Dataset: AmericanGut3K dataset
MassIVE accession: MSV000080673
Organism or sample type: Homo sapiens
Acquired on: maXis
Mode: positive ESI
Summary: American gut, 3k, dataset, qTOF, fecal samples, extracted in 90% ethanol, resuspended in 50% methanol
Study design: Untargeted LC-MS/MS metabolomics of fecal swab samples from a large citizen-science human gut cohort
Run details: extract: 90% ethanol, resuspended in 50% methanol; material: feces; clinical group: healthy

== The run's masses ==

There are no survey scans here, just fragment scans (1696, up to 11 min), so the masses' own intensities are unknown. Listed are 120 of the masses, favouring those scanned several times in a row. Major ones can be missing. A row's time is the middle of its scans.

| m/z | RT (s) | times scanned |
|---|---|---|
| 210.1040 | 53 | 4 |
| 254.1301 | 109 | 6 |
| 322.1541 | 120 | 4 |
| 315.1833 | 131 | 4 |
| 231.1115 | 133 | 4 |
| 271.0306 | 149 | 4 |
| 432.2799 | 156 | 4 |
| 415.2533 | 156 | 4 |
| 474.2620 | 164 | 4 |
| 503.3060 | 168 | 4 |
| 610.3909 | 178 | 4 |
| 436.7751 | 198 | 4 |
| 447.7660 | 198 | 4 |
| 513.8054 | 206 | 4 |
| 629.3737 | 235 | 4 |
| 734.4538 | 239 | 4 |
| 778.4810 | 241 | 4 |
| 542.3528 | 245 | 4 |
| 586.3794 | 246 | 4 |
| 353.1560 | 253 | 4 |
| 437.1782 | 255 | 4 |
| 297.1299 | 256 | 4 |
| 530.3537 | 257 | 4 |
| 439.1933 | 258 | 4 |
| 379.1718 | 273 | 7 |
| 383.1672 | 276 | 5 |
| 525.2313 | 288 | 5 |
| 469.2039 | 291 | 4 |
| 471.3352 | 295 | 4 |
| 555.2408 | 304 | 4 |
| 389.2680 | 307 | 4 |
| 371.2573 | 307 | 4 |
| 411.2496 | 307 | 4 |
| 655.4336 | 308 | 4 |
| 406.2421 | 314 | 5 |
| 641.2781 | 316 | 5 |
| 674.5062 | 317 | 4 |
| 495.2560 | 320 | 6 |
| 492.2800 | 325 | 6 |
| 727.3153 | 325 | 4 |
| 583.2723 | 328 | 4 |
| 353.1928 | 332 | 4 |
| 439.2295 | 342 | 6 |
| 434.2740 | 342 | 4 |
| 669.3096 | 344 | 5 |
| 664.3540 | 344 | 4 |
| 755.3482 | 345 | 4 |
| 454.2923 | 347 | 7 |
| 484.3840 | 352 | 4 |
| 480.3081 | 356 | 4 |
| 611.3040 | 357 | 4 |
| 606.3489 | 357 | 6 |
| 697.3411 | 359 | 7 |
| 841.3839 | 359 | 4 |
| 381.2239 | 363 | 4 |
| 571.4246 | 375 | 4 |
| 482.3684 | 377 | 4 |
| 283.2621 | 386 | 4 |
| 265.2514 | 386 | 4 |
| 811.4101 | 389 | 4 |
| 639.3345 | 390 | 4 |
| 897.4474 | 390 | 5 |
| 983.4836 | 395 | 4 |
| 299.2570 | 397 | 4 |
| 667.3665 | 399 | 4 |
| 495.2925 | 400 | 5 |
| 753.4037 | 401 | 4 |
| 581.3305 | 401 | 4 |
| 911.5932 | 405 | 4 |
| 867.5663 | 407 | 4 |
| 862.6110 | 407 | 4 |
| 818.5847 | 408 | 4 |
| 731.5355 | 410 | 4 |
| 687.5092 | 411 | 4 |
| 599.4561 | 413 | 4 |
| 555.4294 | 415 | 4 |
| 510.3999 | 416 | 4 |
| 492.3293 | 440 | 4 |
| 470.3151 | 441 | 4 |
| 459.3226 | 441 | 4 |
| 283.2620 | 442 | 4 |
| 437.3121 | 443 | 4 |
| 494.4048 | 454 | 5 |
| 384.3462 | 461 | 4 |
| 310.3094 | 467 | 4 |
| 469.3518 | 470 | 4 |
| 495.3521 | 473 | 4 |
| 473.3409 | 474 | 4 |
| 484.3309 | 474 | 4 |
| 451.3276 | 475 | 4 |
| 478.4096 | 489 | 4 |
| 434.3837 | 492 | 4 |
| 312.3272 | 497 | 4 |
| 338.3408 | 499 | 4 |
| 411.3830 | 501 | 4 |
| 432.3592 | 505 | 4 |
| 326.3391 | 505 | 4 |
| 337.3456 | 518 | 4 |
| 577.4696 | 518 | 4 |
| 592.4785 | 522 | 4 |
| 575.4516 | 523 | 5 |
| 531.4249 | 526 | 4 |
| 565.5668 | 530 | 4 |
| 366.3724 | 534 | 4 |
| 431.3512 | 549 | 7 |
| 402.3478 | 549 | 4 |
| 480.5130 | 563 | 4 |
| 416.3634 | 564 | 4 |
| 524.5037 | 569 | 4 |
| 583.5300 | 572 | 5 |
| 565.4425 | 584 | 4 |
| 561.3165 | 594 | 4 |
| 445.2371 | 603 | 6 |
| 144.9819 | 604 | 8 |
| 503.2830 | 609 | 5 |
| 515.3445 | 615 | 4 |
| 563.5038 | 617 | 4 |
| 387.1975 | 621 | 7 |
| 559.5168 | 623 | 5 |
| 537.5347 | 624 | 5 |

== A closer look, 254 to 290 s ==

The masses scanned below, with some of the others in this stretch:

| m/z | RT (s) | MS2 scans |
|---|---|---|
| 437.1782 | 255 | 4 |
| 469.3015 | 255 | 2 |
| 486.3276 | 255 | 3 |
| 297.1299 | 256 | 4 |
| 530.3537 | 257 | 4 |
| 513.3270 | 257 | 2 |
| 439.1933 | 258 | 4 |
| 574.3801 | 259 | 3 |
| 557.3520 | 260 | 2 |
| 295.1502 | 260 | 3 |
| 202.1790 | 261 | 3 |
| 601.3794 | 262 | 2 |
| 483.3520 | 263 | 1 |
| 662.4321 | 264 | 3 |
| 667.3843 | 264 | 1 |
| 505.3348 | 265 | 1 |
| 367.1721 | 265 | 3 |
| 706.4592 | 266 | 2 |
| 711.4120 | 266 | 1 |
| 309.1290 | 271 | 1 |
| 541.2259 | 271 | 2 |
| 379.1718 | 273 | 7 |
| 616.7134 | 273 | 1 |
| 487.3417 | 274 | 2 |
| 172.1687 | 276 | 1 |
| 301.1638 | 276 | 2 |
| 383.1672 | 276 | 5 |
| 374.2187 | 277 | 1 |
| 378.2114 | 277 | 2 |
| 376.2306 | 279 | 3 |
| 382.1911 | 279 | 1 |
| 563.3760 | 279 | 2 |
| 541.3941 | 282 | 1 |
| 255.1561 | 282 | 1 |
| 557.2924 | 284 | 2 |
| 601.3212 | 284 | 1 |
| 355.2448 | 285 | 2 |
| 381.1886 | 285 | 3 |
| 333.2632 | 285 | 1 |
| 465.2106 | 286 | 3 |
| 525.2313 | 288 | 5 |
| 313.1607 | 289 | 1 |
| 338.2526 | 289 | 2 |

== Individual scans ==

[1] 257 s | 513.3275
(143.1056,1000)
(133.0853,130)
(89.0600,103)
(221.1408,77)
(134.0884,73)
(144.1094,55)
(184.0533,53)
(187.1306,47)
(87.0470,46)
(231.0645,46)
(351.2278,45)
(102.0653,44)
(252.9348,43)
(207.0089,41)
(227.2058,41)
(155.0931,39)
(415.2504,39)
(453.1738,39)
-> Ion formula probably C24H49O11+. Confidence 0.77.
Peaks:
- 231.0645: C13H11O4+
- 143.1056: C8H15O2+
- 133.0853: C6H13O3+
- 89.0600: C4H9O2+

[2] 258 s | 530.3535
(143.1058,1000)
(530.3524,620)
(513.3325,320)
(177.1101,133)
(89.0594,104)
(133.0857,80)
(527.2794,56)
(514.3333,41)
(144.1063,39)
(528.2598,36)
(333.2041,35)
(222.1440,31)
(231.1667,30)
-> C24H52NO11+; most likely C24H48O11 as [M+NH4]+. No structure assigned. Confidence 0.92. Likely class: Fatty Acyls. A better scan would help confirm this.
Peaks:
- 530.3524: precursor
- 143.1058: C8H15O2+
- 133.0857: C6H13O3+
- 89.0594: C4H9O2+
Possible structures for C24H48O11 [M+NH4]+ (probability):
- CCCCCC(=O)OCCOCCOCCOCCOCCOCCOCCOCCOCCO 0.39
- CCC(C)CC(=O)OCCOCCOCCOCCOCCOCCOCCOCCOCCO (in silico) 0.06
- none of these 0.55

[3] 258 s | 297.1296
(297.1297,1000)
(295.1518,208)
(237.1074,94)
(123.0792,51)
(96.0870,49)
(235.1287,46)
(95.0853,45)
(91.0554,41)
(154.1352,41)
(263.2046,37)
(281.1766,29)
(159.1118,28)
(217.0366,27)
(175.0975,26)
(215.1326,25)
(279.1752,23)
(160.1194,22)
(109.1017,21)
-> Composition C13H22NaO6+; not identified further. A better scan would help confirm this.

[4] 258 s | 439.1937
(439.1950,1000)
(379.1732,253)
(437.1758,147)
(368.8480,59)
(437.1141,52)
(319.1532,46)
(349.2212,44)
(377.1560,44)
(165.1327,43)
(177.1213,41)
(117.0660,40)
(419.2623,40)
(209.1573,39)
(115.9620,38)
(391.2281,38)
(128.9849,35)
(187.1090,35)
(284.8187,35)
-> Ion formula probably C20H32NaO9+.

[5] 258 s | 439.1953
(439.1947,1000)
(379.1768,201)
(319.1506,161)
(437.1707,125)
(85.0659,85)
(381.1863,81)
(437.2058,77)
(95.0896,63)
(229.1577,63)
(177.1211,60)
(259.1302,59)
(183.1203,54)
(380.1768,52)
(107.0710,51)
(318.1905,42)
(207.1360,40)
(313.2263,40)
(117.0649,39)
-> Ion formula probably C20H32NaO9+. A better scan would help confirm this.

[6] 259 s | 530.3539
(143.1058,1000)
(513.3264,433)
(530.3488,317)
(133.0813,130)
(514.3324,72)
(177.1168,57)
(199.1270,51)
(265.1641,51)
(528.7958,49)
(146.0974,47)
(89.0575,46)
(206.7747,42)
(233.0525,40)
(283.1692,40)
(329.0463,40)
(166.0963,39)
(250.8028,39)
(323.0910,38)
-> C24H52NO11+; most likely C24H48O11 as [M+NH4]+. No structure assigned. Confidence 0.92. Likely class: Fatty Acyls. A better scan would help confirm this.
Peaks:
- 530.3488: precursor
- 513.3264: C24H49O11+ (NH3 lost)
- 265.1641: C12H25O6+
- 143.1058: C8H15O2+
Possible structures for C24H48O11 [M+NH4]+ (probability):
- CCCCCC(=O)OCCOCCOCCOCCOCCOCCOCCOCCOCCO 0.39
- CCC(C)CC(=O)OCCOCCOCCOCCOCCOCCOCCOCCOCCO (in silico) 0.06
- none of these 0.55

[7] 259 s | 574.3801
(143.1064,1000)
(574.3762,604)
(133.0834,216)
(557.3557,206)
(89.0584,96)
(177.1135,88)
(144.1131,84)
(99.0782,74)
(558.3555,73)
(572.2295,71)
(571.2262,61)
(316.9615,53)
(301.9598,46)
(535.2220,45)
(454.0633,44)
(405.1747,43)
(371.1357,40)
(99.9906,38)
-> Composition C26H56NO12+; not identified further. A better scan would help confirm this. Confidence 0.94.
Peaks:
- 574.3762: precursor
- 143.1064: C8H15O2+

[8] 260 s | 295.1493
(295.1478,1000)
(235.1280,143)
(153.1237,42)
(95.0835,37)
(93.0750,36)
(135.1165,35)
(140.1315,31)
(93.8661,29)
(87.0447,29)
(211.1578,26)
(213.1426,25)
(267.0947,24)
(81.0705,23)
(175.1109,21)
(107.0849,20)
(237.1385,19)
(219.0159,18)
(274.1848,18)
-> Precursor loses C2H4O2 to 235.1280. Fragments with one fitting formula: 135.1165 C10H15+, 107.0849 C8H11+, 87.0447 C4H7O2+, 81.0705 C6H9+. No formula scored well. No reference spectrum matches.

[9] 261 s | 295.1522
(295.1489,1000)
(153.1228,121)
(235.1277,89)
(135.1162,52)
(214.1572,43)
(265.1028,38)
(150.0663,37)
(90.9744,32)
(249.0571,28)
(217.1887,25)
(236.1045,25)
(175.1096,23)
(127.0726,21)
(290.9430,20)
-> Composition C14H24NaO5+; not identified further. A better scan would help confirm this.

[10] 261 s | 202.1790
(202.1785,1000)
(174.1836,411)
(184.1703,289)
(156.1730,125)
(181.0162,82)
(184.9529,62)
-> Composition C11H24NO2+; not identified further. A better scan would help confirm this.

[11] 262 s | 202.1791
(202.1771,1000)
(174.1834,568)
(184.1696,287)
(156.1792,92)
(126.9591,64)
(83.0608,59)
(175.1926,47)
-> Precursor loses CO to 174.1834. No formula scored well. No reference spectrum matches.

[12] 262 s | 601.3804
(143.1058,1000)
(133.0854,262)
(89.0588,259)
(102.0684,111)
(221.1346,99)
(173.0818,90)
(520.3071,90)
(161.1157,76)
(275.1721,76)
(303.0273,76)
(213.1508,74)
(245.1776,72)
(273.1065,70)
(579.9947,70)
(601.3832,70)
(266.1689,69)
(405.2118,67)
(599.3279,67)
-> Ion formula probably C28H57O13+. Confidence 0.63.
Peaks:
- 601.3832: precursor
- 143.1058: C8H15O2+
- 133.0854: C6H13O3+
- 89.0588: C4H9O2+
Possible structures for C28H56O13 [M+H]+ (probability):
- CCC(C)(C)C(=O)OCCOCCOCCOCCOCCOCCOCCOCCOCCOCCOCCO 0.07
- CCCCCC(=O)OCCOCCOCCOCCOCCOCCOCCOCCOCCOCCOCCO 0.03
- none of these 0.90

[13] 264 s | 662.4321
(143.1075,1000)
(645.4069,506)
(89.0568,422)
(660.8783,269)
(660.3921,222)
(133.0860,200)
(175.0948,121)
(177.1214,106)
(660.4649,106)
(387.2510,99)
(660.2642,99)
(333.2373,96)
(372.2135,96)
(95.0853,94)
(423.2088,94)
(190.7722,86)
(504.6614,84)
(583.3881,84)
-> Composition C30H64NO14+; not identified further. A better scan would help confirm this.

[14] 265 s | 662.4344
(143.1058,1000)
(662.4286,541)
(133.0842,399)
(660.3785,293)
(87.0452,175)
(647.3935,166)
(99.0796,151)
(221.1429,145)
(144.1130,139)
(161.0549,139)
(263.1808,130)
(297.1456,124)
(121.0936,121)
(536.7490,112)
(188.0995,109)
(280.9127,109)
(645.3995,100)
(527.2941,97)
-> Ion formula probably C30H64NO14+. A better scan would help confirm this.

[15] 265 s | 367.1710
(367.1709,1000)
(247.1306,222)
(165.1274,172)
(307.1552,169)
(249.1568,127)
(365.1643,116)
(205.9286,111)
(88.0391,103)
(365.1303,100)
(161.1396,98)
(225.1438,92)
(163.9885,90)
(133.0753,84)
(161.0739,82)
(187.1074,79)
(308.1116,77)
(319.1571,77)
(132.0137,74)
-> Ion formula probably C17H28NaO7+. A better scan would help confirm this.

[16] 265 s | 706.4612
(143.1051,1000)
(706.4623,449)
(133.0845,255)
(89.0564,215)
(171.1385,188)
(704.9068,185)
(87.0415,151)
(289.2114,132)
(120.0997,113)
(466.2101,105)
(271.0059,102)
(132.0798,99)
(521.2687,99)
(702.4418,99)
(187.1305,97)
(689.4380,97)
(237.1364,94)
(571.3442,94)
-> Ion formula probably C32H68NO15+. A better scan would help confirm this. Some main peaks are unassigned, so the spectrum may be mixed.

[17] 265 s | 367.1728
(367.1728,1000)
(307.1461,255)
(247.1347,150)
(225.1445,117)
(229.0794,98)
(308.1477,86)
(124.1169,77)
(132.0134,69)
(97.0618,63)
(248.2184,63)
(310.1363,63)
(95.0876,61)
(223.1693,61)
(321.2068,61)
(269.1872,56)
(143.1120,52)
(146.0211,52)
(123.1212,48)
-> Ion formula probably C17H28NaO7+. A better scan would help confirm this.

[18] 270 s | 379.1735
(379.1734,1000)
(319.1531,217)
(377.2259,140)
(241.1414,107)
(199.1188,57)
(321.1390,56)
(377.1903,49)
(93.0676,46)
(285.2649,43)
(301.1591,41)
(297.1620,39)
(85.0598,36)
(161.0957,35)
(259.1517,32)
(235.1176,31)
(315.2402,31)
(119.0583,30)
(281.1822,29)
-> Ion formula probably C18H28NaO7+. A better scan would help confirm this.

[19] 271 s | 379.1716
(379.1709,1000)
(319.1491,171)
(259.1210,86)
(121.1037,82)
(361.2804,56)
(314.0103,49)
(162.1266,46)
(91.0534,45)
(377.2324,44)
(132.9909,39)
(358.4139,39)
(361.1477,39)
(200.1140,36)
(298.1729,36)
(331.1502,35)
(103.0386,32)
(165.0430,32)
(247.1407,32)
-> Composition C18H28NaO7+; not identified further. A better scan would help confirm this.

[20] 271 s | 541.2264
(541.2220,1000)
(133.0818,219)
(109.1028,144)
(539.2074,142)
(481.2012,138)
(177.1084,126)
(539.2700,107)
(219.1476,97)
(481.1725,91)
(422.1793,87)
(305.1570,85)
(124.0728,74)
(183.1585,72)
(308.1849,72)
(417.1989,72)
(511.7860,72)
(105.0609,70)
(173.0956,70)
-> No formula scored well. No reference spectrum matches.

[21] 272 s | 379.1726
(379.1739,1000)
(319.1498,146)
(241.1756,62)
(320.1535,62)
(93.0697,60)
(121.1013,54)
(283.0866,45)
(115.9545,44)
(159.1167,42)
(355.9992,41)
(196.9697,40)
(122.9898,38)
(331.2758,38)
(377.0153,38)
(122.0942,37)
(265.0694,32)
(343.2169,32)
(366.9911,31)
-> C18H28NaO7+; most likely C18H28O7 as [M+Na]+. No structure assigned.

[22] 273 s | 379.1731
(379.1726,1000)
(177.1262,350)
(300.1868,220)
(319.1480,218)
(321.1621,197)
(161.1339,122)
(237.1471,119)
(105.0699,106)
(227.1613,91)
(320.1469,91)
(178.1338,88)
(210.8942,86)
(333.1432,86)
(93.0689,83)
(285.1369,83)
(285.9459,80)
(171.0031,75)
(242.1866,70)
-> Composition C18H28NaO7+; not identified further. A better scan would help confirm this.

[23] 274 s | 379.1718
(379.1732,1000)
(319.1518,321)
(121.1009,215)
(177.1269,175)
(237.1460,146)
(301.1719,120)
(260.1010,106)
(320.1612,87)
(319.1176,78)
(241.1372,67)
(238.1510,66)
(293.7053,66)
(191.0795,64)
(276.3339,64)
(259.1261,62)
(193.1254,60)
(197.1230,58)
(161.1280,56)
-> C18H28NaO7+; most likely C18H28O7 as [M+Na]+. No structure assigned. Confidence 0.92. Likely class: Carboxylic acids and derivatives. A better scan would help confirm this.
Peaks:
- 379.1732: precursor
- 320.1612: C18H24O5+•
- 319.1518: C16H24NaO5+ (C2H4O2 lost)
- 260.1010: C13H17NaO4+•
- 237.1460: C12H22NaO3+
- 177.1269: C12H17O+
- 121.1009: C9H13+

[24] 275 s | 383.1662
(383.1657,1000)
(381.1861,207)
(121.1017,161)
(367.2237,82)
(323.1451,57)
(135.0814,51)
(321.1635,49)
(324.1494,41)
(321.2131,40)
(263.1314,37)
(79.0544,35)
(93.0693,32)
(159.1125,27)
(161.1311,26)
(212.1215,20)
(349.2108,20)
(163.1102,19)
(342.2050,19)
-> Ion formula probably C17H28NaO8+. A better scan would help confirm this.

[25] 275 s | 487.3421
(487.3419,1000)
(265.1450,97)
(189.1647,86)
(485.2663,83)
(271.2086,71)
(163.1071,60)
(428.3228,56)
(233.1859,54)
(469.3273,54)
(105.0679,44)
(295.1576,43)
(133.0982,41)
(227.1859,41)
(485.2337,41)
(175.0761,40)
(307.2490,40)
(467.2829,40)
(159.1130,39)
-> Ion formula probably C30H47O5+. A better scan would help confirm this.

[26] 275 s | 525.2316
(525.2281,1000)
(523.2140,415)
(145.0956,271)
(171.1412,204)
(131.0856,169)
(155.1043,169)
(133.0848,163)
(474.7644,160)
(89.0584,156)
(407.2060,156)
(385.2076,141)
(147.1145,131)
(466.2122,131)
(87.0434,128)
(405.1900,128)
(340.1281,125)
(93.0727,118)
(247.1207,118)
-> Ion formula probably C24H38NaO11+. A better scan would help confirm this.

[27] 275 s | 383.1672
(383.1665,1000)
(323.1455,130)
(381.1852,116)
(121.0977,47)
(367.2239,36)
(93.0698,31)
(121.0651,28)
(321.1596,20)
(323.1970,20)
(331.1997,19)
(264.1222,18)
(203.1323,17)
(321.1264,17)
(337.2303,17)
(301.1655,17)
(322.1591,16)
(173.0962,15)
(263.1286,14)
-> Ion formula probably C17H28NaO8+.

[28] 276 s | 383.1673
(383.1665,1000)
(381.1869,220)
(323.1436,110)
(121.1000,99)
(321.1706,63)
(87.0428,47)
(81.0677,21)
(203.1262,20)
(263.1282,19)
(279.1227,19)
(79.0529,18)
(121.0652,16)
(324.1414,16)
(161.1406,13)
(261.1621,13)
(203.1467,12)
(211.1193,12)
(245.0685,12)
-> Ion formula probably C17H28NaO8+.

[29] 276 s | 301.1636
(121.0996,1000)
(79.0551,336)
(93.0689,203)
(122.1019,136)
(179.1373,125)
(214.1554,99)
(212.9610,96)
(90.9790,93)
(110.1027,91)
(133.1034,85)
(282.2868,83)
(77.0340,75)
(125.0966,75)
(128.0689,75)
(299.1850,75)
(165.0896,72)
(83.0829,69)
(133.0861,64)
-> Ion formula probably C15H25O6+. A better scan would help confirm this. Some main peaks are unassigned, so the spectrum may be mixed.

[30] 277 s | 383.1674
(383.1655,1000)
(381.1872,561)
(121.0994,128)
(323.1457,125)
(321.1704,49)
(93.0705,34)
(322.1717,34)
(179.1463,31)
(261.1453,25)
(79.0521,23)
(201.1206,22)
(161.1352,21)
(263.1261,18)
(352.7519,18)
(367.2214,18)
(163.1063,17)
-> Ion formula probably C17H28NaO8+. A better scan would help confirm this.

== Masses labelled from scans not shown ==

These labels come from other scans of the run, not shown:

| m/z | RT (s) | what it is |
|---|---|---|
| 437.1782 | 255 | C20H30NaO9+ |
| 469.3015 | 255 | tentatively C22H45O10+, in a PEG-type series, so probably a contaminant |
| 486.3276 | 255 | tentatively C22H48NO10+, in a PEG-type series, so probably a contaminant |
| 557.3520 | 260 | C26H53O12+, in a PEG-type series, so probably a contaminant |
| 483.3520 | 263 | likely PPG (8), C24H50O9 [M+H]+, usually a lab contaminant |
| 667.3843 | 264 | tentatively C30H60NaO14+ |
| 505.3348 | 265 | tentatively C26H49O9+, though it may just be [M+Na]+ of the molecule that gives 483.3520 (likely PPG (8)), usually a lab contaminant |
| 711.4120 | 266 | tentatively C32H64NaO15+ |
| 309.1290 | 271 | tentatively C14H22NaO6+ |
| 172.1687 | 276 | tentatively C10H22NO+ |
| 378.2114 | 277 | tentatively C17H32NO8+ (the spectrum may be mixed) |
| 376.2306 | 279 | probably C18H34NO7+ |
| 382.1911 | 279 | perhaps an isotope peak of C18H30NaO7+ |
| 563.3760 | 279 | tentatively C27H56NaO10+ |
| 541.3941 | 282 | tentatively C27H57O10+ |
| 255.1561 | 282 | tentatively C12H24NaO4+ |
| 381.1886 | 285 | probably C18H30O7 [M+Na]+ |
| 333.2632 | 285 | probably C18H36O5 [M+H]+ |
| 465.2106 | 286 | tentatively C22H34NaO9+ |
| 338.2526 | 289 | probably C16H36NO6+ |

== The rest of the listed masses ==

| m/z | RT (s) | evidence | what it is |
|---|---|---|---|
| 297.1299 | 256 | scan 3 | probably C13H22NaO6+ |
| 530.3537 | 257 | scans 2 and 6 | probably C24H48O11 [M+NH4]+, in a PEG-type series, so probably a contaminant |
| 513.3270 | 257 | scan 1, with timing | probably [M+H]+ of the molecule that gives 530.3537 (C24H48O11), in a PEG-type series, so probably a contaminant |
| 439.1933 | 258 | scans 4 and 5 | tentatively C20H32NaO9+ |
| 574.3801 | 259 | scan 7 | probably C26H56NO12+, in a PEG-type series, so probably a contaminant |
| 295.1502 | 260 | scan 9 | probably C14H24NaO5+ |
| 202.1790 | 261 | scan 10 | probably C11H24NO2+ |
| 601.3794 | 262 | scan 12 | tentatively C28H57O13+, in a PEG-type series, so probably a contaminant |
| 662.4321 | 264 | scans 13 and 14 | probably C30H64NO14+ |
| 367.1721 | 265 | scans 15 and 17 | tentatively C17H28NaO7+ |
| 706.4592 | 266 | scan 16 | tentatively C32H68NO15+ (the spectrum may be mixed) |
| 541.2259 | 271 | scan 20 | no label |
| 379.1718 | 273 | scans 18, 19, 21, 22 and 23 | probably C18H28O7 [M+Na]+ |
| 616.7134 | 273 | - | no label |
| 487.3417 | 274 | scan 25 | tentatively C30H47O5+ |
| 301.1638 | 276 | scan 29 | tentatively C15H25O6+ (the spectrum may be mixed) |
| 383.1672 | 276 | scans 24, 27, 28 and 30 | tentatively C17H28NaO8+ |
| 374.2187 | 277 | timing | probably [M+NH4]+ of the molecule that gives 379.1718 (C18H28O7) |
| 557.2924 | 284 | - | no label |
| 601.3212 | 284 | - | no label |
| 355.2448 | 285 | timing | probably [M+Na]+ of the molecule that gives 333.2632 (C18H36O5) |
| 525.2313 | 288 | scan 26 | tentatively C24H38NaO11+ |
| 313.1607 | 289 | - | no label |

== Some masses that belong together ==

- At 257 s, 2 masses probably come from one molecule, C24H48O11, in a PEG-type series, so probably a contaminant: 530.3537 [M+NH4]+ and 513.3270 [M+H]+.
- At 273 s, 2 masses probably come from one molecule, C18H28O7: 379.1718 [M+Na]+ and 374.2187 [M+NH4]+.
- At 285 s, 2 masses probably come from one molecule, C18H36O5: 333.2632 [M+H]+ and 355.2448 [M+Na]+.